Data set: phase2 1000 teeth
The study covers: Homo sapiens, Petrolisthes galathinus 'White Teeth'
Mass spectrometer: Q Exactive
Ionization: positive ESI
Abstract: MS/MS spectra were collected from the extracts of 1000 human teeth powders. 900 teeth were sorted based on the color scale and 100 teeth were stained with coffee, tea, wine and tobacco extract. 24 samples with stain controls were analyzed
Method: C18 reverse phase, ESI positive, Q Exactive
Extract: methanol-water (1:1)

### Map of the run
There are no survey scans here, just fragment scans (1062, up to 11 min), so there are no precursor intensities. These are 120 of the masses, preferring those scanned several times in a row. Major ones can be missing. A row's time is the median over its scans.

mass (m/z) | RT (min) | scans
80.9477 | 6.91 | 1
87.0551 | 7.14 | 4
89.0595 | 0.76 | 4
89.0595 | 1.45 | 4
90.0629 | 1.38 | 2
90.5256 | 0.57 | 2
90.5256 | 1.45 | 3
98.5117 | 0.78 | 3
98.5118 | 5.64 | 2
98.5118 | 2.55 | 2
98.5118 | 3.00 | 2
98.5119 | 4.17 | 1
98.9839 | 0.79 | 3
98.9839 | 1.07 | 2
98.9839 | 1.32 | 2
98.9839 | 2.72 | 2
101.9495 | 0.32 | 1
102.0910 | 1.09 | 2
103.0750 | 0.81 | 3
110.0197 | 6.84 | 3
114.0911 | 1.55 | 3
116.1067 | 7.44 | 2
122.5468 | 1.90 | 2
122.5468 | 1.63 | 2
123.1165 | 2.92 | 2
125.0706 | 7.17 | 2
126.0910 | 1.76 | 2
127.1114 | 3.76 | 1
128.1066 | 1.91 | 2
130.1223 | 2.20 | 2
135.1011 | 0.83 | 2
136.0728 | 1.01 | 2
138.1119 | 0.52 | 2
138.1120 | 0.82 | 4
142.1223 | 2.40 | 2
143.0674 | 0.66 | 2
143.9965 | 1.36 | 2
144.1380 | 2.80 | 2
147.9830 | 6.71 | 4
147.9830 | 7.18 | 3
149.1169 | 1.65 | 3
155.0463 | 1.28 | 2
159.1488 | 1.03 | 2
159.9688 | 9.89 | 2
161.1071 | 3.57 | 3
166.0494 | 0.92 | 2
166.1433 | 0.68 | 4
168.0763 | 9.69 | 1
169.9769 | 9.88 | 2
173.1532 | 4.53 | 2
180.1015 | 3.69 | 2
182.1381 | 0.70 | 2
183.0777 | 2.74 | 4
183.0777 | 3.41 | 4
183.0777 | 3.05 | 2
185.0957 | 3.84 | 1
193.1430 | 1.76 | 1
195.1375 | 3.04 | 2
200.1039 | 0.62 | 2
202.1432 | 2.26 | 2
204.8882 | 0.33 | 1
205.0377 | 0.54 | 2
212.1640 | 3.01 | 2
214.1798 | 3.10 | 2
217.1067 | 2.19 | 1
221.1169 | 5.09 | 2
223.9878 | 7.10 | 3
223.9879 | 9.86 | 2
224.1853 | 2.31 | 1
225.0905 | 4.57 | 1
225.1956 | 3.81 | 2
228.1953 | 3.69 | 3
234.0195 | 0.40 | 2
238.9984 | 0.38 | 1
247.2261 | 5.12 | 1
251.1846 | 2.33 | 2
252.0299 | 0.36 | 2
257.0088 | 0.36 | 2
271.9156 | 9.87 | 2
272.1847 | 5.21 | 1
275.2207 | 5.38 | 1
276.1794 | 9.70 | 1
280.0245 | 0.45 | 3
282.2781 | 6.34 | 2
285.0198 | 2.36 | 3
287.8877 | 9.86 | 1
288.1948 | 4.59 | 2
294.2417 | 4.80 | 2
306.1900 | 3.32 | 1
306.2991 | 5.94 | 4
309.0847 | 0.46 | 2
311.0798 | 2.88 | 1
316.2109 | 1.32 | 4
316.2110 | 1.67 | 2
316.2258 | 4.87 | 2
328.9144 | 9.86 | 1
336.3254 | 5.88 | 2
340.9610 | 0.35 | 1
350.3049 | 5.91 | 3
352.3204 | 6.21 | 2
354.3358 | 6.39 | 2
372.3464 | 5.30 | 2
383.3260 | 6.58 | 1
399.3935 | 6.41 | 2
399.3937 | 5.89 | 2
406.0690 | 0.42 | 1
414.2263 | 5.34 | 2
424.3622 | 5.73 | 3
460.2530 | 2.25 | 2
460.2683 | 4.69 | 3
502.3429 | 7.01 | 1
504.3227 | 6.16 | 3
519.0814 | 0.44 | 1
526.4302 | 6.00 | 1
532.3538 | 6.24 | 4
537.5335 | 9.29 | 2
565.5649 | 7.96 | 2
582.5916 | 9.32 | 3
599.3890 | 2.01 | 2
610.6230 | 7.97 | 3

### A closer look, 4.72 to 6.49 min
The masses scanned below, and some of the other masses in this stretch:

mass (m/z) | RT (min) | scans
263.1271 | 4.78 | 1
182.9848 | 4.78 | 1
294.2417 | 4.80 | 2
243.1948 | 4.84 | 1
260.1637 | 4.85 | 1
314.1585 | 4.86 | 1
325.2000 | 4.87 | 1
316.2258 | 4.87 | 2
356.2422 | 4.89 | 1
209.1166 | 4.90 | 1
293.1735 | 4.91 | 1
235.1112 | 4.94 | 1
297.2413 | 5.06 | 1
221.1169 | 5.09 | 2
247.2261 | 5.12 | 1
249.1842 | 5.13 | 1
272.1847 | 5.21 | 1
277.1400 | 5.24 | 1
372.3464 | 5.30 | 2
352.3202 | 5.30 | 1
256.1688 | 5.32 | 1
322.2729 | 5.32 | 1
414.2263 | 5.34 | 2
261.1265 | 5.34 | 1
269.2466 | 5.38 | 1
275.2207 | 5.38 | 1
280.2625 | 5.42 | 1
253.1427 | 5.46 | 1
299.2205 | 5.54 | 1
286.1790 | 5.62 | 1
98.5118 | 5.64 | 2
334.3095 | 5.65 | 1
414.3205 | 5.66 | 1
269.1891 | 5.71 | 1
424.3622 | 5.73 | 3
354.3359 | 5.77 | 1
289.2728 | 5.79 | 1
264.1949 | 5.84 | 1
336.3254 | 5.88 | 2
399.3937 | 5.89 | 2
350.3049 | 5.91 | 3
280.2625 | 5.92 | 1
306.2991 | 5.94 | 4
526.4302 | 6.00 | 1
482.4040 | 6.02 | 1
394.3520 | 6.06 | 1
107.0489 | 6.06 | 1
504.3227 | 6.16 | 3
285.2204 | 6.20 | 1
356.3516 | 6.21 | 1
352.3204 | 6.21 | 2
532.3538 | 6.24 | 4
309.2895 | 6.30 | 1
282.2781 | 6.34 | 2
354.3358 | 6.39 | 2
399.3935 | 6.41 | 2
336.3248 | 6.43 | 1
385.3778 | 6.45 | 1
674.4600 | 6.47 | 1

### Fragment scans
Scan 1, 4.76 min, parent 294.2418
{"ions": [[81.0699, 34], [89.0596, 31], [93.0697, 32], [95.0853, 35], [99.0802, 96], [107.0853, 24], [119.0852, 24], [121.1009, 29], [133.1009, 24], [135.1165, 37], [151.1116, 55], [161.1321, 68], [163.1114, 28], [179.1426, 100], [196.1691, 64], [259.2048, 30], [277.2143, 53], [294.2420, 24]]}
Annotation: Composition C18H32NO2+; not identified further. (p = 0.99).
Peaks:
- 81.0699 C6H9+
- 93.0697 C7H9+
- 95.0853 C7H11+
- 99.0802 C6H11O+
- 107.0853 C8H11+
- 119.0852 C9H11+
- 121.1009 C9H13+
- 133.1009 C10H13+
- 135.1165 C10H15+
- 151.1116 C10H15O+
- 161.1321 C12H17+
- 163.1114 C11H15O+
- 179.1426 C12H19O+
- 196.1691 C12H22NO+
- 259.2048 C18H27O+
- 277.2143 C18H29O2+
- 294.2420 C18H32NO2+ (precursor)

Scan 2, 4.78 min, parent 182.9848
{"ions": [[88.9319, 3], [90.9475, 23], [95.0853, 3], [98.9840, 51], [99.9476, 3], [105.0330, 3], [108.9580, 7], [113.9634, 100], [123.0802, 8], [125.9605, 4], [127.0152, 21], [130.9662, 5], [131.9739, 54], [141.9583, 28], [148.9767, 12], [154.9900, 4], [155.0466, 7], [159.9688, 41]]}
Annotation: Reads as inorganic or metal-containing ion. (p = 0.80)

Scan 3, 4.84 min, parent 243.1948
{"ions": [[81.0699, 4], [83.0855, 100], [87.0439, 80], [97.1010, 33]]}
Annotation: Ion C14H27O3+, likely [M+H]+ of C14H26O3; structure open. (p = 0.89).
Ranked candidates for C14H26O3 [M+H]+:
- 0.07 O=C(OCCCCCCCCCCO)C1CC1 (in silico)
- 0.06 10-hydroxydecyl 2-methylprop-2-enoate, C=C(C)C(=O)OCCCCCCCCCCO
- 0.04 Menthyl (R,S)-3-hydroxybutyrate, CC(O)CC(=O)OC1CC(C)CCC1C(C)C
- 0.83 none of these
Peaks:
- 81.0699 C6H9+
- 83.0855 C6H11+
- 87.0439 C4H7O2+
- 97.1010 C7H13+

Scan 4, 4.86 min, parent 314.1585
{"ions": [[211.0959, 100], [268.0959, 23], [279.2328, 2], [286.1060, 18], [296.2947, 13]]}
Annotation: Tentative composition C15H24NO6+. (p = 0.57).
Peaks:
- 211.0959 C11H15O4+

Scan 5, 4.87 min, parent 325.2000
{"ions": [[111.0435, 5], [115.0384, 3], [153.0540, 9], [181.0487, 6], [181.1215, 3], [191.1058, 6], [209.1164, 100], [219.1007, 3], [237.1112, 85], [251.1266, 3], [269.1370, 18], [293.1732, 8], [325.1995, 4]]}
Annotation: Ion C18H29O5+, likely [M+H]+ of C18H28O5; structure open. (p = 0.84).
Peaks:
- 111.0435 C6H7O2+
- 153.0540 C8H9O3+
- 181.0487 C9H9O4+
- 191.1058 C12H15O2+
- 209.1164 C12H17O3+
- 237.1112 C13H17O4+
- 269.1370 C14H21O5+
- 293.1732 C17H25O4+
- 325.1995 C18H29O5+ (precursor)

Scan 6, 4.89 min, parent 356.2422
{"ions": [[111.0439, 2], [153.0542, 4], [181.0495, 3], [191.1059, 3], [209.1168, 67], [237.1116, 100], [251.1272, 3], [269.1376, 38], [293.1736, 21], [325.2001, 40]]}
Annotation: Ion C19H34NO5+, likely [M+NH4]+ of C19H30O5; structure open. A better scan would help confirm this. (p = 0.71).
Peaks:
- 209.1168 C12H17O3+
- 269.1376 C14H21O5+
- 293.1736 C17H25O4+
- 325.2001 C18H29O5+

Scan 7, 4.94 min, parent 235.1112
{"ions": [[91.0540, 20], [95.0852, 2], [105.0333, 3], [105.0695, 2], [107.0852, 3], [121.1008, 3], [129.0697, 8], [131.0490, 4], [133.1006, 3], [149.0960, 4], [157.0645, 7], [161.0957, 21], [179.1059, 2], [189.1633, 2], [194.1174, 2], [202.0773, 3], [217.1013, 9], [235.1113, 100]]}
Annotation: Composition C17H15O+; not identified further. (p = 1.00).
Peaks:
- 91.0540 C7H7+
- 105.0333 C7H5O+
- 105.0695 C8H9+
- 129.0697 C10H9+
- 131.0490 C9H7O+
- 157.0645 C11H9O+
- 202.0773 C16H10+•
- 217.1013 C17H13+
- 235.1113 C17H15O+ (precursor)

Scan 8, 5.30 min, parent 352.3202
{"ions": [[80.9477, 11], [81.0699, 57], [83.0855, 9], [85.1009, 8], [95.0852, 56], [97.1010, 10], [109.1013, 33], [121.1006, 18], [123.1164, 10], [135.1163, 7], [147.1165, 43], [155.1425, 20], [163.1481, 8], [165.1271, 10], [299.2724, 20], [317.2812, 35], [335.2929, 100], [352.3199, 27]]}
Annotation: Composition C22H42NO2+; not identified further. (p = 1.00).
Peaks:
- 81.0699 C6H9+
- 83.0855 C6H11+
- 85.1009 C6H13+
- 95.0852 C7H11+
- 97.1010 C7H13+
- 109.1013 C8H13+
- 121.1006 C9H13+
- 123.1164 C9H15+
- 135.1163 C10H15+
- 147.1165 C11H15+
- 155.1425 C10H19O+
- 163.1481 C12H19+
- 165.1271 C11H17O+
- 299.2724 C22H35+
- 335.2929 C22H39O2+
- 352.3199 C22H42NO2+ (precursor)

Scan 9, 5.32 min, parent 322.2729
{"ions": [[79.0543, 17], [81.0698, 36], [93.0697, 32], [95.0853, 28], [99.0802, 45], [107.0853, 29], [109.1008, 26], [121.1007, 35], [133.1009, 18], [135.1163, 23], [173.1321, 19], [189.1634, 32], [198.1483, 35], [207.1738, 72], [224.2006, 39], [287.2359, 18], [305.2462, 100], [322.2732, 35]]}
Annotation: Composition C20H36NO2+; not identified further. (p = 0.99).
Peaks:
- 79.0543 C6H7+
- 81.0698 C6H9+
- 93.0697 C7H9+
- 95.0853 C7H11+
- 99.0802 C6H11O+
- 107.0853 C8H11+
- 109.1008 C8H13+
- 121.1007 C9H13+
- 133.1009 C10H13+
- 135.1163 C10H15+
- 173.1321 C13H17+
- 189.1634 C14H21+
- 198.1483 C11H20NO2+
- 207.1738 C14H23O+
- 224.2006 C14H26NO+
- 287.2359 C20H31O+
- 305.2462 C20H33O2+
- 322.2732 C20H36NO2+ (precursor)

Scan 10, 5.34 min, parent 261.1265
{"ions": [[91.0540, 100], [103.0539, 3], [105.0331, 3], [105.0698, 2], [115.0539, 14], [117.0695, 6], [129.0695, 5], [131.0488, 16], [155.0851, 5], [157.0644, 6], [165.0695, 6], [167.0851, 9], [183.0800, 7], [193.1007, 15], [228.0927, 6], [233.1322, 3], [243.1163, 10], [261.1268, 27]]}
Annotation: Composition C19H17O+; not identified further. (p = 1.00).
Peaks:
- 91.0540 C7H7+
- 115.0539 C9H7+
- 117.0695 C9H9+
- 129.0695 C10H9+
- 131.0488 C9H7O+
- 155.0851 C12H11+
- 157.0644 C11H9O+
- 165.0695 C13H9+
- 167.0851 C13H11+
- 183.0800 C13H11O+
- 193.1007 C15H13+
- 243.1163 C19H15+
- 261.1268 C19H17O+ (precursor)

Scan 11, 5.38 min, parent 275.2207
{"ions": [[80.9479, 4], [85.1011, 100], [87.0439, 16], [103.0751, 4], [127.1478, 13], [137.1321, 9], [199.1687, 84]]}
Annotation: Ion C15H31O4+, likely [M+H]+ of C15H30O4; structure open. (p = 0.98). Class: Fatty Acyls.
Ranked candidates for C15H30O4 [M+H]+:
- 0.17 COCCOCCOC(=O)C(C)(CC(C)C)C(C)C
- 0.04 2-(2-methoxyethoxy)ethyl 2-tert-butyl-3,3-dimethylbutanoate, COCCOCCOC(=O)C(C(C)(C)C)C(C)(C)C
- 0.04 2-(1-methoxyethoxy)ethyl 3,4-dimethyloctanoate, CCCCC(C)C(C)CC(=O)OCCOC(C)OC
- 0.75 none of these
Peaks:
- 85.1011 C6H13+
- 87.0439 C4H7O2+
- 103.0751 C5H11O2+
- 127.1478 C9H19+
- 137.1321 C10H17+
- 199.1687 C12H23O2+

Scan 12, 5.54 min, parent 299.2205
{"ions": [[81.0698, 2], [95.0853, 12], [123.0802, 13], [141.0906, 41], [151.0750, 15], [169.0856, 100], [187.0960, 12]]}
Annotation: Ion C17H31O4+, likely [M+H]+ of C17H30O4; structure open. (p = 0.91).
Peaks:
- 95.0853 C7H11+
- 123.0802 C8H11O+
- 141.0906 C8H13O2+
- 151.0750 C9H11O2+
- 169.0856 C9H13O3+
- 187.0960 C9H15O4+

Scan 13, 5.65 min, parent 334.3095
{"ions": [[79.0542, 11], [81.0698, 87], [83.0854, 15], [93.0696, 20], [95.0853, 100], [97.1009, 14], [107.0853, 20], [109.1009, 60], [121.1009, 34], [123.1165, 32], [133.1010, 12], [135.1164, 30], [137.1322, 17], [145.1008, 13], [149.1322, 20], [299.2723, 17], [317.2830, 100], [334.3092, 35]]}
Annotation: Composition C22H40NO+; not identified further. (p = 1.00).
Peaks:
- 79.0542 C6H7+
- 81.0698 C6H9+
- 83.0854 C6H11+
- 93.0696 C7H9+
- 95.0853 C7H11+
- 97.1009 C7H13+
- 107.0853 C8H11+
- 109.1009 C8H13+
- 121.1009 C9H13+
- 123.1165 C9H15+
- 133.1010 C10H13+
- 135.1164 C10H15+
- 137.1322 C10H17+
- 145.1008 C11H13+
- 149.1322 C11H17+
- 299.2723 C22H35+
- 317.2830 C22H37O+
- 334.3092 C22H40NO+ (precursor)

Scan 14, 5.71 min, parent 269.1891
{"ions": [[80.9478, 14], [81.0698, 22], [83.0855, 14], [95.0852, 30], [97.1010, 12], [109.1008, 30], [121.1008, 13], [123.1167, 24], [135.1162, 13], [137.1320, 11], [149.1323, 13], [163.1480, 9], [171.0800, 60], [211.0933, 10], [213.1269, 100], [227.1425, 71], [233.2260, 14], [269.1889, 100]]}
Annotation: Composition C19H25O+; not identified further. (p = 0.99).
Ranked candidates for C19H24O [M+H]+:
- 0.10 CC1CCCC2(C)C1=CC(=O)c1cc(C(C)C)ccc12
- 0.90 none of these
Peaks:
- 81.0698 C6H9+
- 83.0855 C6H11+
- 95.0852 C7H11+
- 97.1010 C7H13+
- 109.1008 C8H13+
- 121.1008 C9H13+
- 123.1167 C9H15+
- 135.1162 C10H15+
- 137.1320 C10H17+
- 149.1323 C11H17+
- 163.1480 C12H19+
- 171.0800 C12H11O+
- 213.1269 C15H17O+
- 227.1425 C16H19O+
- 269.1889 C19H25O+ (precursor)

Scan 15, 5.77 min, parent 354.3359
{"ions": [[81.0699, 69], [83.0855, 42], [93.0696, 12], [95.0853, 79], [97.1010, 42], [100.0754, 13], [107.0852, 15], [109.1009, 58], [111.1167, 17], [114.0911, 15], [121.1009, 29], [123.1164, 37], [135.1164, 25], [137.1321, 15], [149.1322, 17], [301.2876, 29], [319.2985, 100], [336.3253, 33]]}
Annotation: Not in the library, but it fragments like FA 22:1 amide offset by +15.9949 = +O. (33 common, 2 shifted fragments) Formula C22H43NO2, [M+H]+. Treat the relationship as a lead only.
Peaks:
- 81.0699 C6H9+
- 83.0855 C6H11+
- 93.0696 C7H9+
- 95.0853 C7H11+
- 97.1010 C7H13+
- 100.0754 C5H10NO+
- 107.0852 C8H11+
- 109.1009 C8H13+
- 111.1167 C8H15+
- 114.0911 C6H12NO+
- 121.1009 C9H13+
- 123.1164 C9H15+
- 135.1164 C10H15+
- 137.1321 C10H17+
- 149.1322 C11H17+
- 319.2985 C22H39O+

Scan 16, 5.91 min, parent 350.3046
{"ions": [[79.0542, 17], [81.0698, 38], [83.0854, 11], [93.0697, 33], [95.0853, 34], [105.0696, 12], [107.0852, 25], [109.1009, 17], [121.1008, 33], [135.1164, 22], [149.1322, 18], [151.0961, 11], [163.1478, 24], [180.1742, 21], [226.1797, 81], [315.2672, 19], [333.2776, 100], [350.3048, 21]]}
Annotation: Composition C22H40NO2+; not identified further. (p = 0.99).
Peaks:
- 79.0542 C6H7+
- 81.0698 C6H9+
- 83.0854 C6H11+
- 93.0697 C7H9+
- 95.0853 C7H11+
- 105.0696 C8H9+
- 107.0852 C8H11+
- 109.1009 C8H13+
- 121.1008 C9H13+
- 135.1164 C10H15+
- 149.1322 C11H17+
- 163.1478 C12H19+
- 180.1742 C12H22N+
- 226.1797 C13H24NO2+
- 315.2672 C22H35O+
- 333.2776 C22H37O2+
- 350.3048 C22H40NO2+ (precursor)

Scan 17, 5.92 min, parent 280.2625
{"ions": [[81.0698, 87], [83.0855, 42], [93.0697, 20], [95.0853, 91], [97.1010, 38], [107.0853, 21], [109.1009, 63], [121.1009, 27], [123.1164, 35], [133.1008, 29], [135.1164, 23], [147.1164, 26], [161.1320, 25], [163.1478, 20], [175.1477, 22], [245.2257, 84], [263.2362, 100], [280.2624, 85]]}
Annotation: Composition C18H34NO+; not identified further. (p = 1.00). Class: Fatty Acyls.
Peaks:
- 81.0698 C6H9+
- 83.0855 C6H11+
- 93.0697 C7H9+
- 95.0853 C7H11+
- 97.1010 C7H13+
- 107.0853 C8H11+
- 109.1009 C8H13+
- 121.1009 C9H13+
- 123.1164 C9H15+
- 133.1008 C10H13+
- 135.1164 C10H15+
- 147.1164 C11H15+
- 163.1478 C12H19+
- 245.2257 C18H29+
- 263.2362 C18H31O+
- 280.2624 C18H34NO+ (precursor)

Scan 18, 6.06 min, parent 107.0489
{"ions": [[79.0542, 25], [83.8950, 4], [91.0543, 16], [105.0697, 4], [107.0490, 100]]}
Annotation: Composition C7H7O+; not identified further. (p = 1.00).
Peaks:
- 79.0542 C6H7+
- 107.0490 C7H7O+ (precursor)

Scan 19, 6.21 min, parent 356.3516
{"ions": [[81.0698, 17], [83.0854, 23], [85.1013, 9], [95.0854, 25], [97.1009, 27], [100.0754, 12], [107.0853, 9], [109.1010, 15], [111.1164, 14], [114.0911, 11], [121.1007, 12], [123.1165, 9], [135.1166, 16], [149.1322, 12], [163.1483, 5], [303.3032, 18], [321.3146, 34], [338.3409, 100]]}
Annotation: Composition C22H46NO2+; not identified further. (p = 1.00). Class: Fatty Acyls.
Peaks:
- 81.0698 C6H9+
- 83.0854 C6H11+
- 85.1013 C6H13+
- 95.0854 C7H11+
- 97.1009 C7H13+
- 100.0754 C5H10NO+
- 107.0853 C8H11+
- 109.1010 C8H13+
- 111.1164 C8H15+
- 114.0911 C6H12NO+
- 121.1007 C9H13+
- 123.1165 C9H15+
- 135.1166 C10H15+
- 149.1322 C11H17+
- 163.1483 C12H19+
- 303.3032 C22H39+
- 321.3146 C22H41O+
- 338.3409 C22H44NO+

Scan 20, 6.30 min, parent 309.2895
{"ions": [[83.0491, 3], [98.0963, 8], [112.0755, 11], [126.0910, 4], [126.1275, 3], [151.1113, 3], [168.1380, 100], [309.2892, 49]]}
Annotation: Ion C19H37N2O+, likely [M+H]+ of C19H36N2O; structure open. (p = 0.95).
Peaks:
- 98.0963 C6H12N+
- 112.0755 C6H10NO+
- 126.0910 C7H12NO+
- 168.1380 C10H18NO+
- 309.2892 C19H37N2O+ (precursor)

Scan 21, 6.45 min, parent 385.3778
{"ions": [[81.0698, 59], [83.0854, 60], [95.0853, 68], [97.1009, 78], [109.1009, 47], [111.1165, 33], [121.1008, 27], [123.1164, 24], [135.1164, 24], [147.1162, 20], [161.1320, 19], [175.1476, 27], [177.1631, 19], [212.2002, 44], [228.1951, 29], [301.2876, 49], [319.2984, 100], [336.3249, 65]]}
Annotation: Low-mass fragments fit 161.1320 C12H17+, 147.1162 C11H15+, 135.1164 C10H15+, 123.1164 C9H15+, 121.1008 C9H13+, 111.1165 C8H15+, 109.1009 C8H13+, 97.1009 C7H13+, 95.0853 C7H11+, 83.0854 C6H11+, 81.0698 C6H9+. Ranked ion formulas (unconfirmed): C23H49N2O2+, score 0.42.

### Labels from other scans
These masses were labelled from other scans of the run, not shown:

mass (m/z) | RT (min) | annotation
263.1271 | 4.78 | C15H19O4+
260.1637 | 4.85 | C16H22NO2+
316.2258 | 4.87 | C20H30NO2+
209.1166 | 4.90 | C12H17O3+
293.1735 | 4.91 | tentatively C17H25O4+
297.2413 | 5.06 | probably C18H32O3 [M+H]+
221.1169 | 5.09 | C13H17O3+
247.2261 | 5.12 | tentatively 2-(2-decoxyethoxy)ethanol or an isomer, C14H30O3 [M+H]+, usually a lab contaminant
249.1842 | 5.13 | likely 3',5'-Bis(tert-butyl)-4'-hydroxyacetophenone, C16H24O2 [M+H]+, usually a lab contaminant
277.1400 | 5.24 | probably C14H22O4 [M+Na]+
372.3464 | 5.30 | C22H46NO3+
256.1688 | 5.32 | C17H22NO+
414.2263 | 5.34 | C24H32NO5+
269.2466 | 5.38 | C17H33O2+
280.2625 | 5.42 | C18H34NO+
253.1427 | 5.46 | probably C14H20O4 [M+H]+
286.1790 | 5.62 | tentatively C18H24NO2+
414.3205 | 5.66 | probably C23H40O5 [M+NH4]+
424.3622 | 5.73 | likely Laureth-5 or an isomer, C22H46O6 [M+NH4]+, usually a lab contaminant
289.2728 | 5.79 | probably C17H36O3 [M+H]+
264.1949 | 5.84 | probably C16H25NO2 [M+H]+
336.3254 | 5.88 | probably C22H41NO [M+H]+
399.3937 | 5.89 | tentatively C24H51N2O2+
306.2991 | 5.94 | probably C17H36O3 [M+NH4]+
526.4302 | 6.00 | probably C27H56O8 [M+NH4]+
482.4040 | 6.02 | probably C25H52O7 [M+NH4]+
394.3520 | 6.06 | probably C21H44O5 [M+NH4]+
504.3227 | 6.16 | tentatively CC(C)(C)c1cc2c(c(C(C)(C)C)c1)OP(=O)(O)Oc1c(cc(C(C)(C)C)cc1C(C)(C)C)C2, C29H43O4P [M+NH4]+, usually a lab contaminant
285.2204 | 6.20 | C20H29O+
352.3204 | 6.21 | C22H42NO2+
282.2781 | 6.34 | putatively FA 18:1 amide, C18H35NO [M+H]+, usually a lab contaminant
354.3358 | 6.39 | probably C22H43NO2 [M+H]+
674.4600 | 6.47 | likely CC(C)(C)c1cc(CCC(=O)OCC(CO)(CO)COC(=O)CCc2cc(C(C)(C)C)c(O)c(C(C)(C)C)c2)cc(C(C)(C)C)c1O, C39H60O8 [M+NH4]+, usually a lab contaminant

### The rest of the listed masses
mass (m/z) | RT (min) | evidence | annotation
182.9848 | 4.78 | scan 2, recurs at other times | probably an inorganic or metal-containing ion (perhaps background, or a peak's tail)
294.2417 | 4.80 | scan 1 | C18H32NO2+
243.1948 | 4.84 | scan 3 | probably C14H26O3 [M+H]+
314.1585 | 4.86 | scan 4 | tentatively C15H24NO6+
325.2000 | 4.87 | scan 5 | probably C18H28O5 [M+H]+
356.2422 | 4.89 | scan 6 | probably C19H30O5 [M+NH4]+
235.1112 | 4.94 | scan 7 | C17H15O+
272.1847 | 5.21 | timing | probably [M+NH4]+ of the molecule that gives 277.1400 (C14H22O4)
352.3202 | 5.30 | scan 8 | C22H42NO2+
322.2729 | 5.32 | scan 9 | C20H36NO2+
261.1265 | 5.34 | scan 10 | C19H17O+
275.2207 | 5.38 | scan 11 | probably C15H30O4 [M+H]+
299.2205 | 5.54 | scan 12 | probably C17H30O4 [M+H]+
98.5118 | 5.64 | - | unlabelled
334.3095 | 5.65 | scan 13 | C22H40NO+
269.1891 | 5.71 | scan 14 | C19H25O+
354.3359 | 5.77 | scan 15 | probably C22H43NO2 [M+H]+
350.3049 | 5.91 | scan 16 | C22H40NO2+
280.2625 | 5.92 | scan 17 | C18H34NO+
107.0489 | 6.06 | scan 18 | C7H7O+
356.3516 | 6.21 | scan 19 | C22H46NO2+
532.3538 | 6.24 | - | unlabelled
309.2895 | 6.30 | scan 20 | probably C19H36N2O [M+H]+
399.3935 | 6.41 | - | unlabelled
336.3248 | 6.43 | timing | probably [M+H-H2O]+ of the molecule that gives 354.3358 (C22H43NO2)
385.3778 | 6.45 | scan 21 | unlabelled

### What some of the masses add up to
- At 5.24 min, 2 masses probably come from one molecule, C14H22O4: 277.1400 [M+Na]+ and 272.1847 [M+NH4]+.
- At 6.39 min, 2 masses probably come from one molecule, C22H43NO2: 354.3358 [M+H]+ and 336.3248 [M+H-H2O]+.